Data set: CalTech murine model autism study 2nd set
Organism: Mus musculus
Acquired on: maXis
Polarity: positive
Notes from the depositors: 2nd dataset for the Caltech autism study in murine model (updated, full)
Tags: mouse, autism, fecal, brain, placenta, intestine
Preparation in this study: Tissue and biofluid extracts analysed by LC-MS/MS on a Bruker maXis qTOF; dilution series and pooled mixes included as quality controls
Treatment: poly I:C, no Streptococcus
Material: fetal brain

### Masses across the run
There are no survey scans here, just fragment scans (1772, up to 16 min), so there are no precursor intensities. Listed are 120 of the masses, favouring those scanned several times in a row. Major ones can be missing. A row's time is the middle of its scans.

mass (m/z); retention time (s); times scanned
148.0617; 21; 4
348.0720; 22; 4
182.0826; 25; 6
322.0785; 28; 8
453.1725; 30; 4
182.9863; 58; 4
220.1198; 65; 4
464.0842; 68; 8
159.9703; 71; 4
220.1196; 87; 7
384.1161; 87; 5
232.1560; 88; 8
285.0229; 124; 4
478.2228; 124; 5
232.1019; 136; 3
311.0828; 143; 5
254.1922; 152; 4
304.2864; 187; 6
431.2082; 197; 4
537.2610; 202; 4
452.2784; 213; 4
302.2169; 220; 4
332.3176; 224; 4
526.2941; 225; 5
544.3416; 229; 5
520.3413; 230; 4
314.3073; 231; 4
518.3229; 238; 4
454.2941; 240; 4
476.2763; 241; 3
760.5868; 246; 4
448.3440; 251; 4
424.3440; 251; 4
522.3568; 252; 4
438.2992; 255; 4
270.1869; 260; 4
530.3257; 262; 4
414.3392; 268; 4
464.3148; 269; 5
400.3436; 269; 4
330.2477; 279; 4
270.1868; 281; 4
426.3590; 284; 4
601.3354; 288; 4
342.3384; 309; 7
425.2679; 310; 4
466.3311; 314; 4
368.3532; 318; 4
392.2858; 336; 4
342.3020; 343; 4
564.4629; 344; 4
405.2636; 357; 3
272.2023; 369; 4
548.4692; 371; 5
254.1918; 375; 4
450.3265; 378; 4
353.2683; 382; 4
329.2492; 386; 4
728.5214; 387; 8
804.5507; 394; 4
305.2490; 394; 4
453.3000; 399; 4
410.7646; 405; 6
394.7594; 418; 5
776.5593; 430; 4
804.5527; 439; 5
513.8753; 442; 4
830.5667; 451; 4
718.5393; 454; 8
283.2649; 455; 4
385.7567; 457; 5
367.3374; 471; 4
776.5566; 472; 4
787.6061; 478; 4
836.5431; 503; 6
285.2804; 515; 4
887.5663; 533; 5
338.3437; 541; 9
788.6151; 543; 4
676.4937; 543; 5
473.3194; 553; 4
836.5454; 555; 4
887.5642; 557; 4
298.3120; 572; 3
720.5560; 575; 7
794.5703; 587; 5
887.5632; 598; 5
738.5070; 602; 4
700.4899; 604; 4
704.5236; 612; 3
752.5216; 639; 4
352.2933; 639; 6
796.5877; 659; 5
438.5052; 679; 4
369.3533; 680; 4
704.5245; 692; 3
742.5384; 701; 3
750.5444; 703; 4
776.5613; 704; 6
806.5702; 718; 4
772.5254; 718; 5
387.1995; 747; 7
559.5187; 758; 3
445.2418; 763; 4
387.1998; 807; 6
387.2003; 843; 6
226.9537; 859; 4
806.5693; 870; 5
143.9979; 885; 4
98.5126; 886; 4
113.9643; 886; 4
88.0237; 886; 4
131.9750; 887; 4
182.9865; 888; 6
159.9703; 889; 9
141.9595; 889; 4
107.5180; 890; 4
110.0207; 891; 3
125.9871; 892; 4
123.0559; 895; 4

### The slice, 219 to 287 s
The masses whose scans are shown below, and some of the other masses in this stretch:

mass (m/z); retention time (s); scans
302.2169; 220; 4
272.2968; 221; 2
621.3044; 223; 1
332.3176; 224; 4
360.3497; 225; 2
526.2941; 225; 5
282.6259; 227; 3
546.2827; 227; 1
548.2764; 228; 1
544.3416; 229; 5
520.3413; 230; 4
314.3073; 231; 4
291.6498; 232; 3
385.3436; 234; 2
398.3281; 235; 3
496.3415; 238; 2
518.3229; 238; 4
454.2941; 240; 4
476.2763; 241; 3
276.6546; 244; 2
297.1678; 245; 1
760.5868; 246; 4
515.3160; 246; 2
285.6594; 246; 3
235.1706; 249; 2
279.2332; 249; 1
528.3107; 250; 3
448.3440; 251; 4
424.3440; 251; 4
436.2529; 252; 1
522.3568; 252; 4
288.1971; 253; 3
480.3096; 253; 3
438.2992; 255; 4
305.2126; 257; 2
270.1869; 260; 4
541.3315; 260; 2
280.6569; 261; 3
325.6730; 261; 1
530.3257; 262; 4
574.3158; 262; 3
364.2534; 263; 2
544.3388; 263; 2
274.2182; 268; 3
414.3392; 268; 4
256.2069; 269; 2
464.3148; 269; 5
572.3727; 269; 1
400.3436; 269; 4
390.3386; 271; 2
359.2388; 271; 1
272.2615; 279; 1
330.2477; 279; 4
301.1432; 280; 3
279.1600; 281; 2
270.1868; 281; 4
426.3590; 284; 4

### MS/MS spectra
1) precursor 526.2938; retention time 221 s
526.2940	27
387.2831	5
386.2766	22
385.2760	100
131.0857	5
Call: Lipid: LPE 22:6 (C27H44NO7P, [M+H]+).
Peak formulas, by exact mass: m/z 526.2940 C27H45NO7P+ (precursor); m/z 385.2760 C25H37O3+; m/z 131.0857 C10H11+

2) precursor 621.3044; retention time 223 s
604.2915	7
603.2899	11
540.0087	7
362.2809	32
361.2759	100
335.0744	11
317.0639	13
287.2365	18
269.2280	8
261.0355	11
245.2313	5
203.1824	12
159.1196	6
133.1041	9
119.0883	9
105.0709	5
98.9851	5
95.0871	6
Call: Likely the lipid LPI 20:4 (C29H49O12P, [M+H]+). (p = 0.86).
Peak formulas, by exact mass: m/z 603.2899 C29H48O11P+; m/z 361.2759 C23H37O3+; m/z 287.2365 C20H31O+; m/z 269.2280 C20H29+; m/z 203.1824 C15H23+; m/z 159.1196 C12H15+; m/z 105.0709 C8H9+; m/z 98.9851 H4O4P+; m/z 95.0871 C7H11+

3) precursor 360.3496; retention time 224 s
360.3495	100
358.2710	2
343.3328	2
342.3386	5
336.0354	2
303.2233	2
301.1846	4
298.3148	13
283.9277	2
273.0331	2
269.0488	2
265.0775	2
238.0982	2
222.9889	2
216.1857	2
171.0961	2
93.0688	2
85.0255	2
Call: Best ion formula, uncertain: C21H46NO3+.

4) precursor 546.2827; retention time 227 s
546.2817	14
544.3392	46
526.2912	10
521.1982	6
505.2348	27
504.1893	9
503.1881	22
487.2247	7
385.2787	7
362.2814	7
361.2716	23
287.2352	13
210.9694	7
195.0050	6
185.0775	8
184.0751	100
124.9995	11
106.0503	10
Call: Tentatively the lipid PS 20:2 (C26H46NO10P, [M+H-H2O]+). (p = 0.57).
Peak formulas, by exact mass: m/z 546.2817 C26H45NO9P+ (precursor); m/z 385.2787 C25H37O3+; m/z 362.2814 C19H41NO3P+; m/z 195.0050 C5H8O6P+; m/z 124.9995 C2H6O4P+; m/z 106.0503 C3H8NO3+

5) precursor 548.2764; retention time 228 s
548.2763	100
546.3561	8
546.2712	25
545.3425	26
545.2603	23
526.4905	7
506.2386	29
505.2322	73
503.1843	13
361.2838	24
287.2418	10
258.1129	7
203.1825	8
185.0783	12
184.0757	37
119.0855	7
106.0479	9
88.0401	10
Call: Comes out with scan 1, and together they fit one molecule, C27H44NO7P, as [M+H]+ there and [M+Na]+ here. Likely the lipid LPE 22:6 (C27H44NO7P, [M+Na]+). Another ion of the same compound would help confirm this. (p = 0.75).
Peak formulas, by exact mass: m/z 548.2763 C27H44NNaO7P+ (precursor); m/z 505.2322 C25H39NaO7P+; m/z 287.2418 C20H31O+; m/z 203.1825 C15H23+; m/z 88.0401 C3H6NO2+

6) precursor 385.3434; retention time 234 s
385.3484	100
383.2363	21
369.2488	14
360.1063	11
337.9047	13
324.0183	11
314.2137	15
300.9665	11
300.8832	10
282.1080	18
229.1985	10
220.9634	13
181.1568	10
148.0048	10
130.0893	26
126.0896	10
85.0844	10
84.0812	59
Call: Best ion formula, uncertain: C22H45N2O3+. A better scan would help confirm this. Some main peaks are unassigned, so the spectrum may be mixed.

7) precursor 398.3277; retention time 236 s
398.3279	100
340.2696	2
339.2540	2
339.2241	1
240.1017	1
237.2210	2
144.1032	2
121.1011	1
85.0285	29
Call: [M+H]+ of CAR 16:1, C23H43NO4 (rule-based lipid annotation).
Peak formulas, by exact mass: m/z 398.3279 C23H44NO4+ (precursor); m/z 339.2540 C20H35O4+; m/z 237.2210 C16H29O+; m/z 144.1032 C7H14NO2+; m/z 121.1011 C9H13+; m/z 85.0285 C4H5O2+

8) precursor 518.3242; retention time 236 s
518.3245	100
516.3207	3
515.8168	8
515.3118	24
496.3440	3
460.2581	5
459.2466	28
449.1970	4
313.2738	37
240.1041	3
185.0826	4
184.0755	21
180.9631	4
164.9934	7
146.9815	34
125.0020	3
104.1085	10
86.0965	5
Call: Likely the lipid LPC 16:0 (C24H50NO7P, [M+Na]+). (p = 0.82).
Peak formulas, by exact mass: m/z 518.3245 C24H50NNaO7P+ (precursor); m/z 459.2466 C21H41NaO7P+; m/z 313.2738 C19H37O3+; m/z 185.0826 C9H13O4+; m/z 164.9934 C2H7NaO5P+; m/z 146.9815 C2H5NaO4P+; m/z 104.1085 C5H14NO+; m/z 86.0965 C5H12N+

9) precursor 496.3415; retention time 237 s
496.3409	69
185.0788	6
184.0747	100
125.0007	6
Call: Comes out with scan 8, and the two masses fit one molecule, C24H50NO7P, as [M+Na]+ there and [M+H]+ here. The ion is then C24H51NO7P+.
Peak formulas, by exact mass: m/z 496.3409 C24H51NO7P+ (precursor); m/z 125.0007 C2H6O4P+

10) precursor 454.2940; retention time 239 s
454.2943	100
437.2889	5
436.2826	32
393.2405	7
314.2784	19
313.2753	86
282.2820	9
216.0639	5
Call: [M+H]+ of LPE 16:0, C21H44NO7P (rule-based lipid annotation). The spectrum gives chain length, not branching or attachment site.
Peak formulas, by exact mass: m/z 454.2943 C21H45NO7P+ (precursor); m/z 436.2826 C21H43NO6P+; m/z 393.2405 C19H38O6P+; m/z 313.2753 C19H37O3+; m/z 282.2820 C18H36NO+; m/z 216.0639 C5H15NO6P+

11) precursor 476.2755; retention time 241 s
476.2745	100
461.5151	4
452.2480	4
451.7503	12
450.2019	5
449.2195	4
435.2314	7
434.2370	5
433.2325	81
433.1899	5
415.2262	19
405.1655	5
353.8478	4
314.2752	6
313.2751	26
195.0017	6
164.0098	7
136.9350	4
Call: Elutes with scan 10, and the two masses fit one molecule, C21H44NO7P, as [M+H]+ there and [M+Na]+ here. Tentatively the lipid LPE 16:0 (C21H44NO7P, [M+Na]+). (p = 0.65).
Peak formulas, by exact mass: m/z 476.2745 C21H44NNaO7P+ (precursor); m/z 433.2325 C19H39NaO7P+; m/z 415.2262 C19H37NaO6P+; m/z 313.2751 C19H37O3+

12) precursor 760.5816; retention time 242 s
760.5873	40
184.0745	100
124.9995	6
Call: C42H83NO8P+; most likely C42H82NO8P as [M+H]+. No structure assigned. (p = 0.94). Likely class: Glycerophospholipids.
Peak formulas, by exact mass: m/z 760.5873 C42H83NO8P+ (precursor); m/z 184.0745 C5H15NO4P+; m/z 124.9995 C2H6O4P+

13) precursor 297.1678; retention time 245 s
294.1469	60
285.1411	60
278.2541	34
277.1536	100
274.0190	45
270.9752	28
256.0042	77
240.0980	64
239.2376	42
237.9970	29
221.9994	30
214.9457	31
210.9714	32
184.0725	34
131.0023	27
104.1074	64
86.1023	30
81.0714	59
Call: Small ions: 104.1074 C5H14NO+, 81.0714 C6H9+. Often a marker: 104.1074 (choline); isomers are possible. No confident formula. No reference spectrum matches.

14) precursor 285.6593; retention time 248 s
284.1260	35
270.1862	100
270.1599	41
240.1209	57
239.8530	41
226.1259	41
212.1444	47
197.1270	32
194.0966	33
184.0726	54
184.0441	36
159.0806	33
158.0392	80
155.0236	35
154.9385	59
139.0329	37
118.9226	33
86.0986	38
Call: No confident formula. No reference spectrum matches.

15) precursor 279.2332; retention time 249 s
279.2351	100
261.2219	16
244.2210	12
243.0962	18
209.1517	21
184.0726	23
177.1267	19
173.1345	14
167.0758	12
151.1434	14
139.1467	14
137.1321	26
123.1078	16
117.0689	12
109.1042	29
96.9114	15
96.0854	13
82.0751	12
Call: Neutral losses: H2O to 261.2219. No confident formula. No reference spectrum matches.

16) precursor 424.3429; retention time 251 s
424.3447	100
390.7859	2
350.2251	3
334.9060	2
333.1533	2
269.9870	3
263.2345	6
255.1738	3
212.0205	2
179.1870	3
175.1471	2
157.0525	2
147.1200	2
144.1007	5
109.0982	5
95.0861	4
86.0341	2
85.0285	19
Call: acylcarnitine; CAR 18:2; C25H45NO4; [M+H]+.
Peak formulas, by exact mass: m/z 424.3447 C25H46NO4+ (precursor); m/z 175.1471 C13H19+; m/z 95.0861 C7H11+; m/z 85.0285 C4H5O2+

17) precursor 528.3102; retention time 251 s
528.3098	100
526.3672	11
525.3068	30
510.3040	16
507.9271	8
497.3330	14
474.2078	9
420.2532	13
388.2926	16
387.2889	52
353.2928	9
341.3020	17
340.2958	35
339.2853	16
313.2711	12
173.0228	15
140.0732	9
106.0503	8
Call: Level 3: LPE 22:5 | C27H46NO7P | [M+H]+.
Peak formulas, by exact mass: m/z 528.3098 C27H47NO7P+ (precursor); m/z 510.3040 C27H45NO6P+; m/z 387.2889 C25H39O3+; m/z 140.0732 C7H10NO2+; m/z 106.0503 C3H8NO3+

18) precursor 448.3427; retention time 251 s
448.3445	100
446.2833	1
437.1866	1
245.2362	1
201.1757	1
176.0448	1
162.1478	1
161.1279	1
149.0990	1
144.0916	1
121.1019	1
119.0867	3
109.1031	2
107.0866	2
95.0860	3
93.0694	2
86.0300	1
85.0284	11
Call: The ion is C27H46NO4+. (p = 0.95).
Peak formulas, by exact mass: m/z 448.3445 C27H46NO4+ (precursor); m/z 121.1019 C9H13+; m/z 119.0867 C9H11+; m/z 109.1031 C8H13+; m/z 107.0866 C8H11+; m/z 95.0860 C7H11+; m/z 93.0694 C7H9+; m/z 85.0284 C4H5O2+

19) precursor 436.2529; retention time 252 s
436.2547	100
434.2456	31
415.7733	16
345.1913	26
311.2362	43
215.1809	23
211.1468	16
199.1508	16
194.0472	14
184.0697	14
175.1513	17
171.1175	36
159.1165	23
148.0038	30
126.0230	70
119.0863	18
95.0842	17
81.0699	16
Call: Best ion formula, uncertain: C24H38NO4S+. (p = 0.71).
Peak formulas, by exact mass: m/z 436.2547 C24H38NO4S+ (precursor); m/z 345.1913 C21H29O2S+; m/z 311.2362 C22H31O+; m/z 215.1809 C16H23+; m/z 175.1513 C10H23S+; m/z 171.1175 C13H15+; m/z 159.1165 C12H15+; m/z 126.0230 C2H8NO3S+; m/z 119.0863 C9H11+; m/z 95.0842 C7H11+; m/z 81.0699 C6H9+

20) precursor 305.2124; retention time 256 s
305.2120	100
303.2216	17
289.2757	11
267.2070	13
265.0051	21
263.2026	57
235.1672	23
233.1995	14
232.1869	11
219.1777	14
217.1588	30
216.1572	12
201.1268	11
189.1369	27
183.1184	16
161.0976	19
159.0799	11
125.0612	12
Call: Best ion formula, uncertain: C19H29O3+.

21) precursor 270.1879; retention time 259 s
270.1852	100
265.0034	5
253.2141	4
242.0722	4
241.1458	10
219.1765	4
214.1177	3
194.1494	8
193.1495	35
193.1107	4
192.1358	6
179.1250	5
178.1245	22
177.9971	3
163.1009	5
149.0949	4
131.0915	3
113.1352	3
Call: Best ion formula, uncertain: C18H24NO+. A better scan would help confirm this. (p = 0.79).
Peak formulas, by exact mass: m/z 270.1852 C18H24NO+ (precursor); m/z 178.1245 C11H16NO+

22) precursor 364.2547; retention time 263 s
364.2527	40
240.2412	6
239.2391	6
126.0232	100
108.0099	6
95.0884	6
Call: [M+H]+ of C18H37NO4S; probably Tau-C16:0, CCCCCCCCCCCCCCCC(=O)NCCS(=O)(=O)O or a near isomer. (p = 0.75).
Ranked candidates for C18H37NO4S [M+H]+: Tau-C16:0, CCCCCCCCCCCCCCCC(=O)NCCS(=O)(=O)O 0.42; something else 0.58
Peak formulas, by exact mass: m/z 364.2527 C18H38NO4S+ (precursor); m/z 239.2391 C16H31O+; m/z 126.0232 C2H8NO3S+

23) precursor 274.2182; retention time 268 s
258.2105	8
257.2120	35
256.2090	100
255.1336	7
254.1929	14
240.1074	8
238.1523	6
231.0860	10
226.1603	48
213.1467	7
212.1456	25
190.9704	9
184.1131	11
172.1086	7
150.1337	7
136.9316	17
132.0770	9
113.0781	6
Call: Best ion formula, uncertain: C18H28NO+. (p = 0.59).
Peak formulas, by exact mass: m/z 256.2090 C18H26N+; m/z 226.1603 C16H20N+; m/z 212.1456 C15H18N+

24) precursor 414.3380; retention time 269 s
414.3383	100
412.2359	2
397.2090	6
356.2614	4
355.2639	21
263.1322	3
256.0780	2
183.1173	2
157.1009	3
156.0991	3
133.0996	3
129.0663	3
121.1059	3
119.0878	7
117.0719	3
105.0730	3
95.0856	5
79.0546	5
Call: Best ion formula, uncertain: C27H44NO2+. (p = 0.59).
Peak formulas, by exact mass: m/z 356.2614 C23H34NO2+; m/z 355.2639 C24H35O2+; m/z 183.1173 C14H15+; m/z 157.1009 C12H13+; m/z 119.0878 C9H11+; m/z 117.0719 C9H9+; m/z 95.0856 C7H11+; m/z 79.0546 C6H7+

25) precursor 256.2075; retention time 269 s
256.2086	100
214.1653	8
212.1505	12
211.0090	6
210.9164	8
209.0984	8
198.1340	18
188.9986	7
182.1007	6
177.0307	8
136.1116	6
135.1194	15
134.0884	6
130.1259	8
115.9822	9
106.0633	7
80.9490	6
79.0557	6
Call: Best ion formula, uncertain: C18H26N+. Another ion of the same compound would help confirm this.

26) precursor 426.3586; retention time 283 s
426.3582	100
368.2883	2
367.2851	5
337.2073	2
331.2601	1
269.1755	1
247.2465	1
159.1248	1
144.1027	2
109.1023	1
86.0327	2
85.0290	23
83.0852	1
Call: Lipid: CAR 18:1 (C25H47NO4, [M+H]+).
Peak formulas, by exact mass: m/z 426.3582 C25H48NO4+ (precursor); m/z 367.2851 C22H39O4+; m/z 269.1755 C15H25O4+; m/z 247.2465 C18H31+; m/z 144.1027 C7H14NO2+; m/z 109.1023 C8H13+; m/z 85.0290 C4H5O2+; m/z 83.0852 C6H11+

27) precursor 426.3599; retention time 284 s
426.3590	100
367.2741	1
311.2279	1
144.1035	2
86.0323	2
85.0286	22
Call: The ion is C25H48NO4+. (p = 1.00).
Peak formulas, by exact mass: m/z 426.3590 C25H48NO4+ (precursor); m/z 144.1035 C7H14NO2+; m/z 85.0286 C4H5O2+

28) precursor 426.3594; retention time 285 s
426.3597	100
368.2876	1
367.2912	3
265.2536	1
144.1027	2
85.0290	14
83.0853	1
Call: Lipid: CAR 18:1 (C25H47NO4, [M+H]+).
Peak formulas, by exact mass: m/z 426.3597 C25H48NO4+ (precursor); m/z 265.2536 C18H33O+; m/z 144.1027 C7H14NO2+; m/z 85.0290 C4H5O2+; m/z 83.0853 C6H11+

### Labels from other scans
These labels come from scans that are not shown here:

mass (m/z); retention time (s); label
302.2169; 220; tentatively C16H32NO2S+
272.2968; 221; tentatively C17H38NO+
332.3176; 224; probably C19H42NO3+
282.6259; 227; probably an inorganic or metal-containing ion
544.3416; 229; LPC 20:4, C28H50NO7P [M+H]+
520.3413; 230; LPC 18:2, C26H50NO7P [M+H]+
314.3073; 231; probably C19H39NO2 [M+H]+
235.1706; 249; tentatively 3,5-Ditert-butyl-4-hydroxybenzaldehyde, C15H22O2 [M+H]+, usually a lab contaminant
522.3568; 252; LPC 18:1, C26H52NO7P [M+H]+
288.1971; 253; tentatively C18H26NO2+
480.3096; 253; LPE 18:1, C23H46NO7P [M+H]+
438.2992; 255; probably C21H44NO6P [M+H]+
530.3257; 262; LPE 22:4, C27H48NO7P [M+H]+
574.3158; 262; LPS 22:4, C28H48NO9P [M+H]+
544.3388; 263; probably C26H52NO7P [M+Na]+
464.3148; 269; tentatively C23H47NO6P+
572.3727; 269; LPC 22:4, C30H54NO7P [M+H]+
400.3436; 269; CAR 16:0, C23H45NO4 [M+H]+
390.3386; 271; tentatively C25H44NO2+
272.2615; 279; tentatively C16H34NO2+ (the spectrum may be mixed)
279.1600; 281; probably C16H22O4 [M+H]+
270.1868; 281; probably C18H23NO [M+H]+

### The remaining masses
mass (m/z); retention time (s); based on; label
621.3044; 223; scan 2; likely LPI 20:4, C29H49O12P [M+H]+
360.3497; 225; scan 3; tentatively C21H46NO3+
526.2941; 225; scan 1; LPE 22:6, C27H44NO7P [M+H]+
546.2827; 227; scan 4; tentatively PS 20:2, C26H46NO10P [M+H-H2O]+
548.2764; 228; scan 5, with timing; probably [M+Na]+ of the molecule that gives 526.2941 (LPE 22:6)
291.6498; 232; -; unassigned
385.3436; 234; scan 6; tentatively C22H45N2O3+ (the spectrum may be mixed)
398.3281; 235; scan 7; CAR 16:1, C23H43NO4 [M+H]+
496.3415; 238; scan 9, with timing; probably [M+H]+ of the molecule that gives 518.3229 (likely LPC 16:0)
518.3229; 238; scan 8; likely LPC 16:0, C24H50NO7P [M+Na]+
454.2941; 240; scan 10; LPE 16:0, C21H44NO7P [M+H]+
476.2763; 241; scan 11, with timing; probably [M+Na]+ of the molecule that gives 454.2941 (LPE 16:0)
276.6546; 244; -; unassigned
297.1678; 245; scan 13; unassigned
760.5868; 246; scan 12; probably C42H82NO8P [M+H]+
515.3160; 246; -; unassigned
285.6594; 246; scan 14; unassigned
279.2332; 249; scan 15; unassigned
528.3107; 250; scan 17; LPE 22:5, C27H46NO7P [M+H]+
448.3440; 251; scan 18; C27H46NO4+
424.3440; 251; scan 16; CAR 18:2, C25H45NO4 [M+H]+
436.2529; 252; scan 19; tentatively C24H38NO4S+
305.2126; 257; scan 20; tentatively C19H29O3+
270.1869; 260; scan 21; tentatively C18H24NO+
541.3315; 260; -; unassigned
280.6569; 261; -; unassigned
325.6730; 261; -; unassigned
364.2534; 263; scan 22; likely Tau-C16:0 or an isomer, C18H37NO4S [M+H]+
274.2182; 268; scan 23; tentatively C18H28NO+
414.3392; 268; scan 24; tentatively C27H44NO2+
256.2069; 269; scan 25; tentatively C18H26N+
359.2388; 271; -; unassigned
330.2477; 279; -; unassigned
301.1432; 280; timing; probably [M+Na]+ of the molecule that gives 279.1600 (C16H22O4)
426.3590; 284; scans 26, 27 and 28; CAR 18:1, C25H47NO4 [M+H]+

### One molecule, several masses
- At 225 s, 2 masses probably come from one molecule, LPE 22:6 (C27H44NO7P): 526.2941 [M+H]+ and 548.2764 [M+Na]+.
- At 238 s, 2 masses probably come from one molecule, likely LPC 16:0 (C24H50NO7P): 518.3229 [M+Na]+ and 496.3415 [M+H]+.
- At 240 s, 2 masses probably come from one molecule, LPE 16:0 (C21H44NO7P): 454.2941 [M+H]+ and 476.2763 [M+Na]+.
- At 281 s, 2 masses probably come from one molecule, C16H22O4: 279.1600 [M+H]+ and 301.1432 [M+Na]+.